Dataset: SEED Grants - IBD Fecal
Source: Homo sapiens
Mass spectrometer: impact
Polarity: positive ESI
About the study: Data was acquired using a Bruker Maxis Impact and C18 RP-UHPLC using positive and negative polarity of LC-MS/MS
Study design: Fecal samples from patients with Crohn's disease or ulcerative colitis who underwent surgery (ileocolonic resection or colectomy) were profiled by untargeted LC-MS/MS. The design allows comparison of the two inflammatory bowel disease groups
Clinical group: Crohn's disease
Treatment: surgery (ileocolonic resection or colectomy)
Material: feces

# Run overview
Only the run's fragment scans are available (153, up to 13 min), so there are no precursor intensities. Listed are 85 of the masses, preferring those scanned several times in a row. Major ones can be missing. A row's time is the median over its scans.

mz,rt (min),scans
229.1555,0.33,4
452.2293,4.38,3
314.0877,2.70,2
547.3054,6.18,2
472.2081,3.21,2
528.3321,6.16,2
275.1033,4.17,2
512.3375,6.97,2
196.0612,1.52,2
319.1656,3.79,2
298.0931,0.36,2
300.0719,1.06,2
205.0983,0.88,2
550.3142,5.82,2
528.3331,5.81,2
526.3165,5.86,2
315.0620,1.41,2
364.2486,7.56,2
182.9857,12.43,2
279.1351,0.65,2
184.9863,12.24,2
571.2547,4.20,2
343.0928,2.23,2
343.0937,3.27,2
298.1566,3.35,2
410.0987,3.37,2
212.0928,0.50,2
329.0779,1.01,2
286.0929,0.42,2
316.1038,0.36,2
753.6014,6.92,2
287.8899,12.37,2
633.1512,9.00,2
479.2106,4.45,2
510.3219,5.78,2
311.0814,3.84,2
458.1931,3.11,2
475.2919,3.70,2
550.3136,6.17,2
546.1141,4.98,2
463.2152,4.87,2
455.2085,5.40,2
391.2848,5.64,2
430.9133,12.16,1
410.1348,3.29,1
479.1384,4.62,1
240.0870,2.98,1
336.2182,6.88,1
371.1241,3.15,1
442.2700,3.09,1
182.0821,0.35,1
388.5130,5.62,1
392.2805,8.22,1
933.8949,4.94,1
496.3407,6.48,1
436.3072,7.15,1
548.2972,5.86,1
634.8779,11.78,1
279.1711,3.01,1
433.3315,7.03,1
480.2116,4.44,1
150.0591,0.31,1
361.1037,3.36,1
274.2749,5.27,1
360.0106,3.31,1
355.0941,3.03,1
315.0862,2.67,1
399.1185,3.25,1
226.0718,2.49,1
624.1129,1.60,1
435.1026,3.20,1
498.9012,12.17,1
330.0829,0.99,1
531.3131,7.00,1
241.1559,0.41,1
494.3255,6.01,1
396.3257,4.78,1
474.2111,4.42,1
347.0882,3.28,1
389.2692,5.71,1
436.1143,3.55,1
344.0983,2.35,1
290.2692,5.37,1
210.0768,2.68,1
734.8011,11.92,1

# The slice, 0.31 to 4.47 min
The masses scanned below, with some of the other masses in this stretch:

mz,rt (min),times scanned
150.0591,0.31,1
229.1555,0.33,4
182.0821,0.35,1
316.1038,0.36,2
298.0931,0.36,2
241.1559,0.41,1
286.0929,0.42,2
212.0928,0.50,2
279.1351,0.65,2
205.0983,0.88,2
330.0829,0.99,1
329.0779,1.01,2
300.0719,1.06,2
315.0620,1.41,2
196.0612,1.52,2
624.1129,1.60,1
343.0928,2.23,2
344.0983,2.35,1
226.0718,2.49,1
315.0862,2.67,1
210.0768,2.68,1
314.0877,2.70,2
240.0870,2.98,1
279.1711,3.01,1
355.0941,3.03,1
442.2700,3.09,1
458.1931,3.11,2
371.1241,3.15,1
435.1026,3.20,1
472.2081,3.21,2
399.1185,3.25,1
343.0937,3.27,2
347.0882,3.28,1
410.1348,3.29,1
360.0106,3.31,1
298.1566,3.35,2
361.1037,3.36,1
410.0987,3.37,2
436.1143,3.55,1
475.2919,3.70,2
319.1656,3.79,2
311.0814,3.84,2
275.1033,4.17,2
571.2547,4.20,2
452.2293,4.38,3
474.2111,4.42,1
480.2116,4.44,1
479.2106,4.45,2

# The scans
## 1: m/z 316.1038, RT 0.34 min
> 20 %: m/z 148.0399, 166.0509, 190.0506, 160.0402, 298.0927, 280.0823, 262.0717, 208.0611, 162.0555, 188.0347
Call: Likely formula C13H17NO8 ([M+H]+, ion C13H18NO8+).
Peak assignments: 298.0927 C13H16NO7+; 280.0823 C13H14NO6+; 262.0717 C13H12NO5+; 208.0611 C10H10NO4+; 190.0506 C10H8NO3+; 188.0347 C10H6NO3+; 166.0509 C8H8NO3+; 162.0555 C9H8NO2+; 160.0402 C9H6NO2+; 148.0399 C8H6NO2+
Structure candidates for C13H17NO8 [M+H]+, most likely first: O=C(O)c1cccc(O)c1NCC(=O)C(O)C(O)C(O)CO (in silico): 11%; O=C(O)c1cccc(O)c1NCC1(O)OC(CO)C(O)C1O (in silico): 4%; something else: 85%

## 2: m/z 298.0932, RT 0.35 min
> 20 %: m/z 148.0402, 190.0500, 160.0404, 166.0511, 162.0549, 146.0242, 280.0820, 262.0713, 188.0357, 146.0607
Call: Comes out with scan 1, and together they fit one molecule, C13H17NO8, as [M+H]+ there and [M+H-H2O]+ here. The ion is then C13H16NO7+.
Peak assignments: 280.0820 C13H14NO6+; 262.0713 C13H12NO5+; 190.0500 C10H8NO3+; 188.0357 C10H6NO3+; 166.0511 C8H8NO3+; 162.0549 C9H8NO2+; 160.0404 C9H6NO2+; 148.0402 C8H6NO2+; 146.0607 C9H8NO+

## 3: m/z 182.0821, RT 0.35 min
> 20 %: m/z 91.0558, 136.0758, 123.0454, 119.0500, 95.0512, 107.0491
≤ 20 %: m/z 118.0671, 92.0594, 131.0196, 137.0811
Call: Neutral formula C9H11NO3 ([M+H]+); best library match Tyrosine, SMILES NC(Cc1ccc(O)cc1)C(=O)O. Alternative with the same formula: 3-Hydroxyphenylalanine (NC(Cc1cccc(O)c1)C(=O)O).
Peak assignments: 136.0758 C8H10NO+; 123.0454 C7H7O2+; 119.0500 C8H7O+; 91.0558 C7H7+

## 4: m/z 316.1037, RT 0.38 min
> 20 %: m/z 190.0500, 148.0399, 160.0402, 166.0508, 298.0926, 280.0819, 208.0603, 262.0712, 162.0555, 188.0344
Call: Likely formula C13H17NO8 ([M+H]+, ion C13H18NO8+).
Peak assignments: 298.0926 C13H16NO7+; 280.0819 C13H14NO6+; 262.0712 C13H12NO5+; 208.0603 C10H10NO4+; 190.0500 C10H8NO3+; 188.0344 C10H6NO3+; 166.0508 C8H8NO3+; 162.0555 C9H8NO2+; 160.0402 C9H6NO2+; 148.0399 C8H6NO2+
Structure candidates for C13H17NO8 [M+H]+, most likely first: O=C(O)c1cccc(O)c1NCC(=O)C(O)C(O)C(O)CO (in silico): 11%; O=C(O)c1cccc(O)c1NCC1(O)OC(CO)C(O)C1O (in silico): 4%; something else: 85%

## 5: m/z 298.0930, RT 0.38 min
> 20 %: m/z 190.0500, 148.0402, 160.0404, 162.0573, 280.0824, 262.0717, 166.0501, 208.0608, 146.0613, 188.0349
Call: Comes out with scan 1, and the two masses fit one molecule, C13H17NO8, as [M+H]+ there and [M+H-H2O]+ here. So this ion is probably C13H16NO7+.
Peak assignments: 280.0824 C13H14NO6+; 262.0717 C13H12NO5+; 208.0608 C10H10NO4+; 190.0500 C10H8NO3+; 188.0349 C10H6NO3+; 166.0501 C8H8NO3+; 160.0404 C9H6NO2+; 148.0402 C8H6NO2+; 146.0613 C9H8NO+

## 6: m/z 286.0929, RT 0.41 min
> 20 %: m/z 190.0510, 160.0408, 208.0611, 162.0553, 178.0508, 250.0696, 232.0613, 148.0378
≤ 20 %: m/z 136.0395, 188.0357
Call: Likely formula C12H15NO7 ([M+H]+, ion C12H16NO7+).
Peak assignments: 232.0613 C12H10NO4+; 208.0611 C10H10NO4+; 190.0510 C10H8NO3+; 188.0357 C10H6NO3+; 178.0508 C9H8NO3+; 162.0553 C9H8NO2+; 160.0408 C9H6NO2+; 136.0395 C7H6NO2+
Structure candidates for C12H15NO7 [M+H]+, most likely first: O=C(O)c1cccc(O)c1NCC(=O)C(O)C(O)CO (in silico): 13%; O=C(O)c1cccc(O)c1NCC1(O)OCC(O)C1O (in silico): 3%; something else: 84%

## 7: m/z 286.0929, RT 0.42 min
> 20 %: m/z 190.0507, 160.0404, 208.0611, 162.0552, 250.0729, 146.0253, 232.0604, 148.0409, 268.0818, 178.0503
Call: Likely formula C12H15NO7 ([M+H]+, ion C12H16NO7+).
Peak assignments: 268.0818 C12H14NO6+; 250.0729 C12H12NO5+; 232.0604 C12H10NO4+; 208.0611 C10H10NO4+; 190.0507 C10H8NO3+; 178.0503 C9H8NO3+; 162.0552 C9H8NO2+; 160.0404 C9H6NO2+; 148.0409 C8H6NO2+
Structure candidates for C12H15NO7 [M+H]+, most likely first: O=C(O)c1cccc(O)c1NCC(=O)C(O)C(O)CO (in silico): 13%; O=C(O)c1cccc(O)c1NCC1(O)OCC(O)C1O (in silico): 3%; something else: 84%

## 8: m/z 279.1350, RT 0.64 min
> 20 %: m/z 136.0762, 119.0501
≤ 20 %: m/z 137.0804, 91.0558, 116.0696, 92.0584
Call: tyrosyl-proline, NC(Cc1ccc(O)cc1)C(=O)N1CCCC1C(=O)O or a close isomer (C14H18N2O4, [M+H]+).
Peak assignments: 136.0762 C8H10NO+; 119.0501 C8H7O+; 91.0558 C7H7+

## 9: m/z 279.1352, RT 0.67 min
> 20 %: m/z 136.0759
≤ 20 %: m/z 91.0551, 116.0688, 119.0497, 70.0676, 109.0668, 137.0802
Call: C14H18N2O4, seen as [M+H]+. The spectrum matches tyrosyl-proline, NC(Cc1ccc(O)cc1)C(=O)N1CCCC1C(=O)O (MSI level 2).
Peak assignments: 136.0759 C8H10NO+ tyrosine immonium; 119.0497 C8H7O+; 91.0551 C7H7+ benzyl/tropylium

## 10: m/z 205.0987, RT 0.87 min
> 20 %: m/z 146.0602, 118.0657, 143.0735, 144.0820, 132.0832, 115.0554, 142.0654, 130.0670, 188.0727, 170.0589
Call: Neutral formula C11H12N2O2 ([M+H]+); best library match Tryptophan, SMILES NC(Cc1c[nH]c2ccccc12)C(=O)O.
Peak assignments: 188.0727 C11H10NO2+; 146.0602 C9H8NO+; 144.0820 C10H10N+; 142.0654 C10H8N+; 130.0670 C9H8N+ indolylmethyl (quinolinium); 118.0657 C8H8N+ (piece *c1c[nH]c2ccccc12); 115.0554 C9H7+

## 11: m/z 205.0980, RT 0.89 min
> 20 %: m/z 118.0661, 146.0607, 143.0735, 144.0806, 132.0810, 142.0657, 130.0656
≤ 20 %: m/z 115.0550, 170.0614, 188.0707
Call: C11H12N2O2, seen as [M+H]+. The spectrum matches Tryptophan, NC(Cc1c[nH]c2ccccc12)C(=O)O (MSI level 2).
Peak assignments: 188.0707 C11H10NO2+; 170.0614 C11H8NO+; 146.0607 C9H8NO+; 144.0806 C10H10N+; 142.0657 C10H8N+; 132.0810 C9H10N+ (piece *Cc1c[nH]c2ccccc12); 130.0656 C9H8N+ indolylmethyl (quinolinium); 118.0661 C8H8N+ (piece *c1c[nH]c2ccccc12); 115.0550 C9H7+

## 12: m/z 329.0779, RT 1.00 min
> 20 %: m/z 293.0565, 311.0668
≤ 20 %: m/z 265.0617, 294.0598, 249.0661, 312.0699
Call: Likely formula C16H12N2O6 ([M+H]+, ion C16H13N2O6+).
Peak assignments: 311.0668 C16H11N2O5+; 293.0565 C16H9N2O4+; 265.0617 C15H9N2O3+; 249.0661 C15H9N2O2+
Structure candidates for C16H12N2O6 [M+H]+, most likely first: Actinocin, Cc1c2oc3c(C)ccc(C(=O)O)c3nc-2c(C(=O)O)c(N)c1=O: 11%; something else: 89%

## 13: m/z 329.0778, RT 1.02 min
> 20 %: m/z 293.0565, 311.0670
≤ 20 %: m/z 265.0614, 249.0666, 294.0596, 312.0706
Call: Likely formula C16H12N2O6 ([M+H]+, ion C16H13N2O6+).
Peak assignments: 311.0670 C16H11N2O5+; 293.0565 C16H9N2O4+; 265.0614 C15H9N2O3+; 249.0666 C15H9N2O2+
Structure candidates for C16H12N2O6 [M+H]+, most likely first: Actinocin, Cc1c2oc3c(C)ccc(C(=O)O)c3nc-2c(C(=O)O)c(N)c1=O: 11%; something else: 89%

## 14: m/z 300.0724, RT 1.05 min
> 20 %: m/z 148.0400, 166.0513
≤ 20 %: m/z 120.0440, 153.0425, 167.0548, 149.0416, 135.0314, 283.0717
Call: Likely formula C12H13NO8 ([M+H]+, ion C12H14NO8+).
Peak assignments: 166.0513 C8H8NO3+; 148.0400 C8H6NO2+; 120.0440 C7H6NO+

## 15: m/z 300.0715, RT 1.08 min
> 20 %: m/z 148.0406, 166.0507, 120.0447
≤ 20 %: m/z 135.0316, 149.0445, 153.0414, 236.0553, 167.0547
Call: Likely formula C12H13NO8 ([M+H]+, ion C12H14NO8+).
Peak assignments: 236.0553 C11H10NO5+; 166.0507 C8H8NO3+; 148.0406 C8H6NO2+; 120.0447 C7H6NO+

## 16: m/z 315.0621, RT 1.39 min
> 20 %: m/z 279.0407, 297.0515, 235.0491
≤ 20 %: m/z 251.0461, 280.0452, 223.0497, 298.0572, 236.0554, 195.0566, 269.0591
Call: Likely formula C15H10N2O6 ([M+H]+, ion C15H11N2O6+).
Peak assignments: 297.0515 C15H9N2O5+; 223.0497 C13H7N2O2+

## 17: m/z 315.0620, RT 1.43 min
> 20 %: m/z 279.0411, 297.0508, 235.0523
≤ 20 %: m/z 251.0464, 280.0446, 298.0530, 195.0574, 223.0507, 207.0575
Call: Likely formula C15H10N2O6 ([M+H]+, ion C15H11N2O6+).
Peak assignments: 297.0508 C15H9N2O5+; 223.0507 C13H7N2O2+; 195.0574 C12H7N2O+

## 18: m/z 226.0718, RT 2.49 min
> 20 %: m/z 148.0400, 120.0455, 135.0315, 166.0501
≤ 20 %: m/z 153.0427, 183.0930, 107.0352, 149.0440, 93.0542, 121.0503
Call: Likely formula C10H11NO5 ([M+H]+, ion C10H12NO5+).
Peak assignments: 166.0501 C8H8NO3+; 148.0400 C8H6NO2+; 120.0455 C7H6NO+; 107.0352 C3H7O4+
Structure candidates for C10H11NO5 [M+H]+, most likely first: O=C(O)CCNc1cc(C(=O)O)ccc1O (in silico): 17%; something else: 83%

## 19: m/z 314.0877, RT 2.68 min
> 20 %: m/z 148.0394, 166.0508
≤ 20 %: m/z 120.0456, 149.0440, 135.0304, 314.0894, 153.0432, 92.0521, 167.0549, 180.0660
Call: Likely formula C13H15NO8 ([M+H]+, ion C13H16NO8+).
Peak assignments: 314.0894 precursor; 166.0508 C8H8NO3+; 148.0394 C8H6NO2+; 135.0304 C4H7O5+; 120.0456 C7H6NO+

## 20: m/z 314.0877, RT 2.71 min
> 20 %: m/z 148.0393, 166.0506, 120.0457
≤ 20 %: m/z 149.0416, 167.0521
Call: Likely formula C13H15NO8 ([M+H]+, ion C13H16NO8+).
Peak assignments: 166.0506 C8H8NO3+; 148.0393 C8H6NO2+; 120.0457 C7H6NO+

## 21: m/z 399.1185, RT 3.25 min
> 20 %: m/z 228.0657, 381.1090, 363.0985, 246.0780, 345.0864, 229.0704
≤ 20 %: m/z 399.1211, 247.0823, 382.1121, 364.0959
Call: Likely formula C20H18N2O7 ([M+H]+, ion C20H19N2O7+).
Peak assignments: 399.1211 precursor; 381.1090 C20H17N2O6+; 363.0985 C20H15N2O5+; 345.0864 C20H13N2O4+; 246.0780 C13H12NO4+; 228.0657 C13H10NO3+

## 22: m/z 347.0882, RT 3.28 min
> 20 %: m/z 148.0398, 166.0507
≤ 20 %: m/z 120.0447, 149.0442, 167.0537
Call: Likely formula C16H14N2O7 ([M+H]+, ion C16H15N2O7+).
Peak assignments: 166.0507 C8H8NO3+; 148.0398 C8H6NO2+; 120.0447 C7H6NO+

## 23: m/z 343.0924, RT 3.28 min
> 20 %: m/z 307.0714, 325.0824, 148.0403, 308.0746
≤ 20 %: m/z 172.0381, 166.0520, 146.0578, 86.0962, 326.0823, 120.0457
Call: Likely formula C17H14N2O6 ([M+H]+, ion C17H15N2O6+).
Peak assignments: 325.0824 C17H13N2O5+; 307.0714 C17H11N2O4+; 148.0403 C8H6NO2+; 120.0457 C7H6NO+

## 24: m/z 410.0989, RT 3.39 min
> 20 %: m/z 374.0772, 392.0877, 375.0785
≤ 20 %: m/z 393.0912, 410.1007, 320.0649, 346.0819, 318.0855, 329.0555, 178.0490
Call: Likely formula C20H15N3O7 ([M+H]+, ion C20H16N3O7+).
Peak assignments: 410.1007 precursor; 392.0877 C20H14N3O6+; 374.0772 C20H12N3O5+; 346.0819 C19H12N3O4+; 178.0490 C9H8NO3+

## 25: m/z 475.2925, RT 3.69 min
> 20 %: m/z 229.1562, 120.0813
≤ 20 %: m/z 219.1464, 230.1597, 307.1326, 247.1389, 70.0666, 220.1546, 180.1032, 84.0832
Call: Likely formula C25H38N4O5 ([M+H]+, ion C25H39N4O5+).
Peak assignments: 307.1326 C15H19N2O5+; 247.1389 C9H19N4O4+; 229.1562 C11H21N2O3+; 220.1546 C10H22NO4+; 219.1464 C8H19N4O3+; 180.1032 C10H14NO2+; 120.0813 C8H10N+; 70.0666 C4H8N+
Structure candidates for C25H38N4O5 [M+H]+, most likely first: CCC(C)C(NC(=O)C1CCCN1C(=O)C(Cc1ccccc1)NC(=O)C(N)C(C)C)C(=O)O (in silico): 12%; CC(C)CC(NC(=O)C1CCCN1C(=O)C(Cc1ccccc1)NC(=O)C(N)C(C)C)C(=O)O (in silico): 5%; something else: 83%

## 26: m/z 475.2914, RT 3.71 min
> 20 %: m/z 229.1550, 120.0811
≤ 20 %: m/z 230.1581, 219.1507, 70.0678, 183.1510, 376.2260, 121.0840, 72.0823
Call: Likely formula C25H38N4O5 ([M+H]+, ion C25H39N4O5+).
Peak assignments: 229.1550 C11H21N2O3+; 219.1507 C13H19N2O+; 183.1510 C10H19N2O+; 120.0811 C8H10N+
Structure candidates for C25H38N4O5 [M+H]+, most likely first: CCC(C)C(NC(=O)C1CCCN1C(=O)C(Cc1ccccc1)NC(=O)C(N)C(C)C)C(=O)O (in silico): 12%; CC(C)CC(NC(=O)C1CCCN1C(=O)C(Cc1ccccc1)NC(=O)C(N)C(C)C)C(=O)O (in silico): 5%; something else: 83%

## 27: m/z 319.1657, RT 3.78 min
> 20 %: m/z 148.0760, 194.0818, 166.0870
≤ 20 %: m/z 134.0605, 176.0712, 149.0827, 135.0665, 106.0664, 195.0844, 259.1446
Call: Likely formula C17H22N2O4 ([M+H]+, ion C17H23N2O4+).
Peak assignments: 259.1446 C15H19N2O2+; 194.0818 C10H12NO3+; 176.0712 C10H10NO2+; 166.0870 C9H12NO2+; 149.0827 C6H13O4+; 148.0760 C9H10NO+; 135.0665 C5H11O4+; 134.0605 C8H8NO+; 106.0664 C7H8N+

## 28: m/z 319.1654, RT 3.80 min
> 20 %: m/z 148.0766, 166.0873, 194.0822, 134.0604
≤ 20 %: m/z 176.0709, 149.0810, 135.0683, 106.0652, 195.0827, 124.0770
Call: Likely formula C17H22N2O4 ([M+H]+, ion C17H23N2O4+).
Peak assignments: 194.0822 C10H12NO3+; 176.0709 C10H10NO2+; 166.0873 C9H12NO2+; 148.0766 C9H10NO+; 134.0604 C8H8NO+; 124.0770 C7H10NO+; 106.0652 C7H8N+

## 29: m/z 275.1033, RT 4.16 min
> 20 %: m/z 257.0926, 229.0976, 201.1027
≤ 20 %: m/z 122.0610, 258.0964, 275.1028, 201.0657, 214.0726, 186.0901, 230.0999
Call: Likely formula C14H14N2O4 ([M+H]+, ion C14H15N2O4+).
Peak assignments: 275.1028 precursor; 257.0926 C14H13N2O3+; 229.0976 C13H13N2O2+; 201.1027 C12H13N2O+; 201.0657 C11H9N2O2+; 122.0610 C7H8NO+

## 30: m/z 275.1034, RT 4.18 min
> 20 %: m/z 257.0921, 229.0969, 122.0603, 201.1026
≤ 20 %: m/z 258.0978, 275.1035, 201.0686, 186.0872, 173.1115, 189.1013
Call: Likely formula C14H14N2O4 ([M+H]+, ion C14H15N2O4+).
Peak assignments: 275.1035 precursor; 257.0921 C14H13N2O3+; 229.0969 C13H13N2O2+; 201.1026 C12H13N2O+; 122.0603 C7H8NO+

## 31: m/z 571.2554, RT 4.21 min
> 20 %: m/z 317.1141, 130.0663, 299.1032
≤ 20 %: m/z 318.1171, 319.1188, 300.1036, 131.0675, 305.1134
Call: Likely formula C32H34N4O6 ([M+H]+, ion C32H35N4O6+).
Peak assignments: 317.1141 C16H17N2O5+; 299.1032 C16H15N2O4+; 130.0663 C9H8N+

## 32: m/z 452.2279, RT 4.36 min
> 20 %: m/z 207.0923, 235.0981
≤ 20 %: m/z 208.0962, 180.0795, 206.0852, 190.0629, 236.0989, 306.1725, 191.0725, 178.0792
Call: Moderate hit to Valeryl-4-hydroxyvalsartan, CC(O)CCC(=O)N(Cc1ccc(-c2ccccc2-c2nn[nH]n2)cc1)C(C(=O)O)C(C)C; C24H29N5O4 as [M+H]+. The formula is firmer than the structure.
Peak assignments: 207.0923 C14H11N2+; 191.0725 C11H11O3+; 190.0629 C9H8N3O2+

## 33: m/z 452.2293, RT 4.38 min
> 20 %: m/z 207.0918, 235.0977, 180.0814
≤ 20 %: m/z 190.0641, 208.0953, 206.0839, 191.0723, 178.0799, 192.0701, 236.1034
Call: Neutral formula C24H29N5O4 ([M+H]+); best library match Valeryl-4-hydroxyvalsartan, SMILES CC(O)CCC(=O)N(Cc1ccc(-c2ccccc2-c2nn[nH]n2)cc1)C(C(=O)O)C(C)C.
Peak assignments: 207.0918 C14H11N2+; 191.0723 C11H11O3+; 180.0814 C13H10N+

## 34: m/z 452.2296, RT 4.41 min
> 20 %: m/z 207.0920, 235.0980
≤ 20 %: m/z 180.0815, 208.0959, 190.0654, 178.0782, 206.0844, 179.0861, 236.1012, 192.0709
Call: [M+H]+ of Valeryl-4-hydroxyvalsartan (C24H29N5O4); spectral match. CC(O)CCC(=O)N(Cc1ccc(-c2ccccc2-c2nn[nH]n2)cc1)C(C(=O)O)C(C)C.
Peak assignments: 207.0920 C14H11N2+; 190.0654 C14H8N+; 180.0815 C13H10N+; 179.0861 C14H11+

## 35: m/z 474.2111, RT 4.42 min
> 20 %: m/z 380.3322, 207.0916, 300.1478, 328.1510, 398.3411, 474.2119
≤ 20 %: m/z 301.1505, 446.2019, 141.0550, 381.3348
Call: Appears at about the same time as scan 33, and together they fit one molecule, C24H29N5O4, as [M+H]+ there and [M+Na]+ here. The ion is then C24H29N5NaO4+.
Peak assignments: 474.2119 precursor; 328.1510 C17H23NNaO4+; 141.0550 C7H9O3+

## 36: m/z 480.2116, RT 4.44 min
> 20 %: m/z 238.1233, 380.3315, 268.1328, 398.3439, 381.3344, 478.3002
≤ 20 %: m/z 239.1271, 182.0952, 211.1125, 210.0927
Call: Ion formula probably C28H32ClN2O3+. What was isolated is the M+1 isotope of that ion.

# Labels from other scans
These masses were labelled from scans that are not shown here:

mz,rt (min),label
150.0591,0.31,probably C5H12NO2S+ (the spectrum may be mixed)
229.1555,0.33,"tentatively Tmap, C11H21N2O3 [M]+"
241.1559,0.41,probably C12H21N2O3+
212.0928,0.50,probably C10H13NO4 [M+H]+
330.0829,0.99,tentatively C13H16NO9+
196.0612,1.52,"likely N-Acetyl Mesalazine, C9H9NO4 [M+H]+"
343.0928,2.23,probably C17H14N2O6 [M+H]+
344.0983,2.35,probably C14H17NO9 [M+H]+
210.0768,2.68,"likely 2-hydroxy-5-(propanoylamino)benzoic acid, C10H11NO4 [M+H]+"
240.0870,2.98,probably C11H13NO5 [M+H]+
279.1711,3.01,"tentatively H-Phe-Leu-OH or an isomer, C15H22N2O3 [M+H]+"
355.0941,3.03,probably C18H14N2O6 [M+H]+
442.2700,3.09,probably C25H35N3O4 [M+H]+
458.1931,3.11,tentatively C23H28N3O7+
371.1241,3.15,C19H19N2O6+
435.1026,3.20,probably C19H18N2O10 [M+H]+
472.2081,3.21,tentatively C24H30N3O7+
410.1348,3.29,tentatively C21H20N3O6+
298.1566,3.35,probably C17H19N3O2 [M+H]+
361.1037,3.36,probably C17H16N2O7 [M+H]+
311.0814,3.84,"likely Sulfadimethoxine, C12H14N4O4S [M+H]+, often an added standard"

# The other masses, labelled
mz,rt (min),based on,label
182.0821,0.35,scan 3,"putatively Tyrosine or an isomer, C9H11NO3 [M+H]+"
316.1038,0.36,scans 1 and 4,probably C13H17NO8 [M+H]+
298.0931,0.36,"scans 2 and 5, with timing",probably [M+H-H2O]+ of the molecule that gives 316.1038 (C13H17NO8)
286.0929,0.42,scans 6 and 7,probably C12H15NO7 [M+H]+
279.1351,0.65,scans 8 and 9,"tyrosyl-proline or an isomer, C14H18N2O4 [M+H]+"
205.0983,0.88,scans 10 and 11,"putatively Tryptophan, C11H12N2O2 [M+H]+"
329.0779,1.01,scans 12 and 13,probably C16H12N2O6 [M+H]+
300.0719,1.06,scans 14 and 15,probably C12H13NO8 [M+H]+
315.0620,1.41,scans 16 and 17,probably C15H10N2O6 [M+H]+
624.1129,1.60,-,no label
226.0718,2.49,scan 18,probably C10H11NO5 [M+H]+
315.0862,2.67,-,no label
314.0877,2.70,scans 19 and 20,probably C13H15NO8 [M+H]+
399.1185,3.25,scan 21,probably C20H18N2O7 [M+H]+
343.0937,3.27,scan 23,probably C17H14N2O6 [M+H]+
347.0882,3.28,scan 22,probably C16H14N2O7 [M+H]+
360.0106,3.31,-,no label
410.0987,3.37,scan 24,probably C20H15N3O7 [M+H]+
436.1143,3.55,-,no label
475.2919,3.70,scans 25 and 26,probably C25H38N4O5 [M+H]+
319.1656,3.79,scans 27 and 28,probably C17H22N2O4 [M+H]+
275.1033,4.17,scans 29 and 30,probably C14H14N2O4 [M+H]+
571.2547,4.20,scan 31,probably C32H34N4O6 [M+H]+
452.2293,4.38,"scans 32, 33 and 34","putatively Valeryl-4-hydroxyvalsartan, C24H29N5O4 [M+H]+"
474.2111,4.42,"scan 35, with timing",probably [M+Na]+ of the molecule that gives 452.2293 (putatively Valeryl-4-hydroxyvalsartan)
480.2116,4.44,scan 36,perhaps an isotope peak of C28H32ClN2O3+
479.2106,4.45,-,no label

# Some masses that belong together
- At 0.36 min, 2 masses probably come from one molecule, C13H17NO8: 316.1038 [M+H]+ and 298.0931 [M+H-H2O]+.
- At 4.38 min, 2 masses probably come from one molecule, putatively Valeryl-4-hydroxyvalsartan (C24H29N5O4): 452.2293 [M+H]+ and 474.2111 [M+Na]+.